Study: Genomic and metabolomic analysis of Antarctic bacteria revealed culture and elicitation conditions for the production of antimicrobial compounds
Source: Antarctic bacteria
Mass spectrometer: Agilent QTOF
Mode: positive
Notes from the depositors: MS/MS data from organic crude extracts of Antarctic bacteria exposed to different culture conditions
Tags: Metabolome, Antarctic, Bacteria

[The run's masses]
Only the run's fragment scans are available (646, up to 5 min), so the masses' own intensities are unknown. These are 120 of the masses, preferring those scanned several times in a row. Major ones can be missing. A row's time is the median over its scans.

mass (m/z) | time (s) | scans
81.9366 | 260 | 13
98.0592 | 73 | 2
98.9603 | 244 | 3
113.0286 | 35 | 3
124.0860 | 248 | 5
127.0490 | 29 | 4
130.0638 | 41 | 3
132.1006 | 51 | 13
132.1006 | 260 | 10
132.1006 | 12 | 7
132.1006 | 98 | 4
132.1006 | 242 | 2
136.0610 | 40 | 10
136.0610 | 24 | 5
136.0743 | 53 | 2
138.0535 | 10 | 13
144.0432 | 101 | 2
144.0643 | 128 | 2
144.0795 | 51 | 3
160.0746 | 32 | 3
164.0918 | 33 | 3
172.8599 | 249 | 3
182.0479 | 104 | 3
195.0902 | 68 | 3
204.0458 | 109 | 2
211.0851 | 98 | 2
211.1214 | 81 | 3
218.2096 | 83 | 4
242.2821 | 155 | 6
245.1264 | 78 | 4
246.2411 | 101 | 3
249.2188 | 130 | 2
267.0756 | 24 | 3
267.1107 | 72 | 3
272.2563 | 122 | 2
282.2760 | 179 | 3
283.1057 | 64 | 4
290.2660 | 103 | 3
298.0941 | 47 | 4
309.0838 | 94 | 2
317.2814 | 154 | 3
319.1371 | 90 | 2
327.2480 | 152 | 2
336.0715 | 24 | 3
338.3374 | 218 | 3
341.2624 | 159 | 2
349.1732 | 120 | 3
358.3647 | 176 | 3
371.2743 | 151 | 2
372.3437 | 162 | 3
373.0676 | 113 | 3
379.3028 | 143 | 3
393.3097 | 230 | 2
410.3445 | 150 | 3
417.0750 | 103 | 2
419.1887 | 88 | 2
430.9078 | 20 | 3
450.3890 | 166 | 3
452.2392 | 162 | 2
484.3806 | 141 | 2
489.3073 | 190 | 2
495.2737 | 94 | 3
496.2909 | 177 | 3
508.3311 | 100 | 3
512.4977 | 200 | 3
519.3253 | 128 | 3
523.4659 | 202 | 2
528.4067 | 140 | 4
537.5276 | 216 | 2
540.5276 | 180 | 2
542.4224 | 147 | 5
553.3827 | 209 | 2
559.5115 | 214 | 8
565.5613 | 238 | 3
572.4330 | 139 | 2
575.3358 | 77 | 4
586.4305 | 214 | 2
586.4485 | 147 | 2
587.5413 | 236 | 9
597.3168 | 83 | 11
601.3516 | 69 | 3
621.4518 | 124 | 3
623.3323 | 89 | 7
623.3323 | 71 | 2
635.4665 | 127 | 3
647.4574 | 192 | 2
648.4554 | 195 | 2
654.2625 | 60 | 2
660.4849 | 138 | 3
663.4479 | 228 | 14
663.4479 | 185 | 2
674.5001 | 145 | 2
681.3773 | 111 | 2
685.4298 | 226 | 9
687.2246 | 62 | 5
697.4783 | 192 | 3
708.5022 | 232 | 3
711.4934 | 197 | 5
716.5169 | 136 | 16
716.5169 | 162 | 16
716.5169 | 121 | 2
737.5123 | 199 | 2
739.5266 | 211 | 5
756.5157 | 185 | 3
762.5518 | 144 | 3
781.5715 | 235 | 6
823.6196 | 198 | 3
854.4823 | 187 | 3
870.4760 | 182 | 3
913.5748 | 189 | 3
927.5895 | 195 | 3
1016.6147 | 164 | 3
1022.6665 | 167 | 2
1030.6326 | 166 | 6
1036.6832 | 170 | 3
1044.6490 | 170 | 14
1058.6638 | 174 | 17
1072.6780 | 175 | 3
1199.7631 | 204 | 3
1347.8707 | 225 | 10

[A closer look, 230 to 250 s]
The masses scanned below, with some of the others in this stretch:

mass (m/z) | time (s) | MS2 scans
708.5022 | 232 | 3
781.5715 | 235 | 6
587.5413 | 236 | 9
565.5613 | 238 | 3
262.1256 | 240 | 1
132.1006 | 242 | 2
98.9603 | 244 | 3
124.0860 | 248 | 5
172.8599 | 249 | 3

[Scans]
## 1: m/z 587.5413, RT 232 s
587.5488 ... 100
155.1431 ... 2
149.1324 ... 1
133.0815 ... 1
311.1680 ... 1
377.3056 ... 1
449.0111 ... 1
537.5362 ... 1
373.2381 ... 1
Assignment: Best ion formula, uncertain: C36H72N2NaO2+. Another ion of the same compound would help confirm this.

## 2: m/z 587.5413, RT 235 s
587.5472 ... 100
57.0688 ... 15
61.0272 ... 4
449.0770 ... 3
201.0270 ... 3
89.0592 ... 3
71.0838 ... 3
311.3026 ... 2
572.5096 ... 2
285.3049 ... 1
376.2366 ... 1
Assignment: Ion C36H72N2NaO2+, likely [M+Na]+ of C36H72N2O2; structure open. Another ion of the same compound would help confirm this. Estimated probability 0.74.
Peak assignments: m/z 57.0688 C4H9+; m/z 61.0272 C2H5O2+; m/z 71.0838 C5H11+; m/z 311.3026 C19H39N2O+; m/z 587.5472 C36H72N2NaO2+ (precursor)

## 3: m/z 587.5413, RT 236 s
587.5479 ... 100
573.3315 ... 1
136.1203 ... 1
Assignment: Composition C36H72N2NaO2+; not identified further. Another ion of the same compound would help confirm this.

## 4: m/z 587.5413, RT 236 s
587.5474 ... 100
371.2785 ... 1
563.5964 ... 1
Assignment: Composition C36H72N2NaO2+; not identified further. Another ion of the same compound would help confirm this.

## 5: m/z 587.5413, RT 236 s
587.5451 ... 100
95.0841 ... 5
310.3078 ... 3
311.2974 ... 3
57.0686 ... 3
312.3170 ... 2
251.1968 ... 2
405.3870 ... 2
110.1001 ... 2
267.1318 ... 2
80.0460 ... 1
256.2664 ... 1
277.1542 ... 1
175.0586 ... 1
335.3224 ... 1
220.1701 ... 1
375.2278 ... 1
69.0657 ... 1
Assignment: Composition C36H72N2NaO2+; not identified further. Another ion of the same compound would help confirm this.

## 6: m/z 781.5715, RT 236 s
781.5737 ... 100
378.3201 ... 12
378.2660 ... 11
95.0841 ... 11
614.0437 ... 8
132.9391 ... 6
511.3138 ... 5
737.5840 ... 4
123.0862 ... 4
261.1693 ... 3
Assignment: Best ion formula, uncertain: C45H82O8P+. Estimated probability 0.59.
Peak assignments: m/z 95.0841 C7H11+; m/z 261.1693 C13H25O5+; m/z 511.3138 C28H48O6P+; m/z 737.5840 C44H82O6P+ (CO2 lost); m/z 781.5737 C45H82O8P+ (precursor)

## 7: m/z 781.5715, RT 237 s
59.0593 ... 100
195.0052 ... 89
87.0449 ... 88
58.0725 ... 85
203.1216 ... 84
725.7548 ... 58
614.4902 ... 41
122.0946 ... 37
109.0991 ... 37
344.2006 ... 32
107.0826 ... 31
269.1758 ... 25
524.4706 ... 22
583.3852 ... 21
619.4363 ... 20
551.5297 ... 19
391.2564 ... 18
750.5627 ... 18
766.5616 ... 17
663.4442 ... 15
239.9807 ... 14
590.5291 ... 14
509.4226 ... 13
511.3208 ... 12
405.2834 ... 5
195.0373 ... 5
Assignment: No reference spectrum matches. No formula scored well. Low-mass fragments fit 87.0449 C4H7O2+, 59.0593 C2H7N2+.

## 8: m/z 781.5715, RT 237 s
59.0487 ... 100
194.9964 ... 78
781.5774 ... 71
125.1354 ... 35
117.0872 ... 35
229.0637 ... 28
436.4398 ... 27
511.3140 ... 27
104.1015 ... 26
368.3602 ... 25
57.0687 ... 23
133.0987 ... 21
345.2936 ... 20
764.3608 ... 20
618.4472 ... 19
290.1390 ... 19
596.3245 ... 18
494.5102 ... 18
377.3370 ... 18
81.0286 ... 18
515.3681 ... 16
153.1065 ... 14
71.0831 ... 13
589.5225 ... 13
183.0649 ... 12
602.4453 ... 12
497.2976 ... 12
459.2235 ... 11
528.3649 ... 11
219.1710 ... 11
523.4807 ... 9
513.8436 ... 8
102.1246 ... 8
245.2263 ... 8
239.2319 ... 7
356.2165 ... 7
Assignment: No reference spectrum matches. No formula scored well. Low-mass fragments fit 59.0487 C3H7O+, 57.0687 C4H9+.

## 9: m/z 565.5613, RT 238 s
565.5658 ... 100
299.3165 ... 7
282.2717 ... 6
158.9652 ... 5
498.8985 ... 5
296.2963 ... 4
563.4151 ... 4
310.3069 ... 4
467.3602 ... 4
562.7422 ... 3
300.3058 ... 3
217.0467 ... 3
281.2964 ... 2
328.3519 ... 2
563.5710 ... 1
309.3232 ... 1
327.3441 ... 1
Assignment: Elutes with scan 2, and together they fit one molecule, C36H72N2O2, as [M+Na]+ there and [M+H]+ here. So this ion is probably C36H73N2O2+.

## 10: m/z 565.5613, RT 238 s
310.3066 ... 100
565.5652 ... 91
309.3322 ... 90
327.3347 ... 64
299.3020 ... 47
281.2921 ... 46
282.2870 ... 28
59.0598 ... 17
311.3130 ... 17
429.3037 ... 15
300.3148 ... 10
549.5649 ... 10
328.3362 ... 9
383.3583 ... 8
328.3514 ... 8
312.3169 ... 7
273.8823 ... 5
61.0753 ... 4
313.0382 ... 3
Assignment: Appears at about the same time as scan 2, and the two masses fit one molecule, C36H72N2O2, as [M+Na]+ there and [M+H]+ here. The ion is then C36H73N2O2+.
Candidates for C36H72N2O2 [M+H]+, with the chance of each: 0.30 N-[2-(hexadecanoylamino)ethyl]octadecanamide, CCCCCCCCCCCCCCCCCC(=O)NCCNC(=O)CCCCCCCCCCCCCCC; 0.12 N-[4-(hexadecanoylamino)butyl]hexadecanamide, CCCCCCCCCCCCCCCC(=O)NCCCCNC(=O)CCCCCCCCCCCCCCC; 0.58 none of these
Peak assignments: m/z 59.0598 C2H7N2+; m/z 61.0753 C2H9N2+; m/z 281.2921 C18H37N2+; m/z 299.3020 C18H39N2O+; m/z 310.3066 C20H40NO+; m/z 327.3347 C20H43N2O+; m/z 383.3583 C23H47N2O2+; m/z 565.5652 C36H73N2O2+ (precursor)

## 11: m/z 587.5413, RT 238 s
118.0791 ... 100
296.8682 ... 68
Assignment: Composition C36H72N2NaO2+; not identified further. Another ion of the same compound would help confirm this.

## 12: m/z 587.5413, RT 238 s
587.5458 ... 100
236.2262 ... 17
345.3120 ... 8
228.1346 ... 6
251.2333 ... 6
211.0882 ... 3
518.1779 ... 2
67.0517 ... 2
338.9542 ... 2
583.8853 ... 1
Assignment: [M+Na]+ of C36H72N2O2; a weak lead is N-[2-(hexadecanoylamino)ethyl]octadecanamide, CCCCCCCCCCCCCCCCCC(=O)NCCNC(=O)CCCCCCCCCCCCCCC or something close to it. Another ion of the same compound would help confirm this. Estimated probability 0.69.
Peak assignments: m/z 251.2333 C15H32NaO+; m/z 345.3120 C22H42NaO+; m/z 587.5458 C36H72N2NaO2+ (precursor)

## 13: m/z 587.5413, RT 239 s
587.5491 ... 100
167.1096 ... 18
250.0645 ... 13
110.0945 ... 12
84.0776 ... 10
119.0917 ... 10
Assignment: Composition C36H72N2NaO2+; not identified further. Another ion of the same compound would help confirm this.

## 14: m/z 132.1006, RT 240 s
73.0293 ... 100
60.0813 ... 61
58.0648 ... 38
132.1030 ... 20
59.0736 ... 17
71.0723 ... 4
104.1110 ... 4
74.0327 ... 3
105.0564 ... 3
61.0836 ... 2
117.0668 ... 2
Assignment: Ion C6H14NO2+, likely [M+H]+ of C6H13NO2; structure open. Estimated probability 0.75.
Peak assignments: m/z 58.0648 C3H8N+ (C3H6O2 lost); m/z 60.0813 C3H10N+ (C3H4O2 lost); m/z 73.0293 C3H5O2+ (C3H9N lost); m/z 132.1030 C6H14NO2+ (precursor)

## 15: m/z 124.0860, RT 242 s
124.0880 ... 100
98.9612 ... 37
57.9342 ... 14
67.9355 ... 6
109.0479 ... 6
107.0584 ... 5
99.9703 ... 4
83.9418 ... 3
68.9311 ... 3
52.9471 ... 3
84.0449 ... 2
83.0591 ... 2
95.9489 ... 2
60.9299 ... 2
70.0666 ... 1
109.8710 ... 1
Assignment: Ion C6H10N3+, likely [M+H]+ of C6H9N3; structure open.

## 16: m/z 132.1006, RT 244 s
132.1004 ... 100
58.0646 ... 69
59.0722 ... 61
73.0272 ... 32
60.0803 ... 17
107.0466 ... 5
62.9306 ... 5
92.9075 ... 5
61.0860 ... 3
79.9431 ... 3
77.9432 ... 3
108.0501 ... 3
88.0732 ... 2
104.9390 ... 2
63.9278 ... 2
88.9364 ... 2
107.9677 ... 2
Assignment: Composition C6H14NO2+; not identified further. Estimated probability 1.00.
Candidates for C6H13NO2 [M+H]+, with the chance of each: 0.52 Beta-alanine betaine, C[N+](C)(C)CCC(=O)[O-]; 0.48 none of these
Peak assignments: m/z 58.0646 C3H8N+ (C3H6O2 lost); m/z 60.0803 C3H10N+ (C3H4O2 lost); m/z 73.0272 C3H5O2+ (C3H9N lost); m/z 132.1004 C6H14NO2+ (precursor)

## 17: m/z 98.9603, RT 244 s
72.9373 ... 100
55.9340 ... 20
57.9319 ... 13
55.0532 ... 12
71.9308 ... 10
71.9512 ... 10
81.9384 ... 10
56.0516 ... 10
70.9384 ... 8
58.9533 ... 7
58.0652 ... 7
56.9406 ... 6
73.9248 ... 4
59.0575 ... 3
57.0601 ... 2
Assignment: Reads as inorganic or metal-containing ion. Estimated probability 0.80.

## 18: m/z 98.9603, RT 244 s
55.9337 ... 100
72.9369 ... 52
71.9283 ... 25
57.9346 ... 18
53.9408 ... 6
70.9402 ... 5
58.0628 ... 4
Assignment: Reads as inorganic or metal-containing ion. Estimated probability 0.80.

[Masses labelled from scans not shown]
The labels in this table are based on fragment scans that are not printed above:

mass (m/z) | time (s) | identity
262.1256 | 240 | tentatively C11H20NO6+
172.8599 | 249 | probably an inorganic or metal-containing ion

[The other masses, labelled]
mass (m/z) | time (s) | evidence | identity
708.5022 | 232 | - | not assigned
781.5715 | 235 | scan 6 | tentatively C45H82O8P+
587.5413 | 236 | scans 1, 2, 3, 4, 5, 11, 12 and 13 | tentatively N-[2-(hexadecanoylamino)ethyl]octadecanamide or an isomer, C36H72N2O2 [M+Na]+, usually a lab contaminant
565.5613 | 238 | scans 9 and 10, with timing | probably [M+H]+ of the molecule that gives 587.5413 (tentatively N-[2-(hexadecanoylamino)ethyl]octadecanamide or an isomer), usually a lab contaminant
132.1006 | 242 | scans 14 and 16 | probably C6H13NO2 [M+H]+
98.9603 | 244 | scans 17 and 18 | probably an inorganic or metal-containing ion
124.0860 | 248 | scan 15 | probably C6H9N3 [M+H]+

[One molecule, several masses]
- At 236 s, 2 masses probably come from one molecule, tentatively N-[2-(hexadecanoylamino)ethyl]octadecanamide or an isomer (C36H72N2O2), usually a lab contaminant: 587.5413 [M+Na]+ and 565.5613 [M+H]+.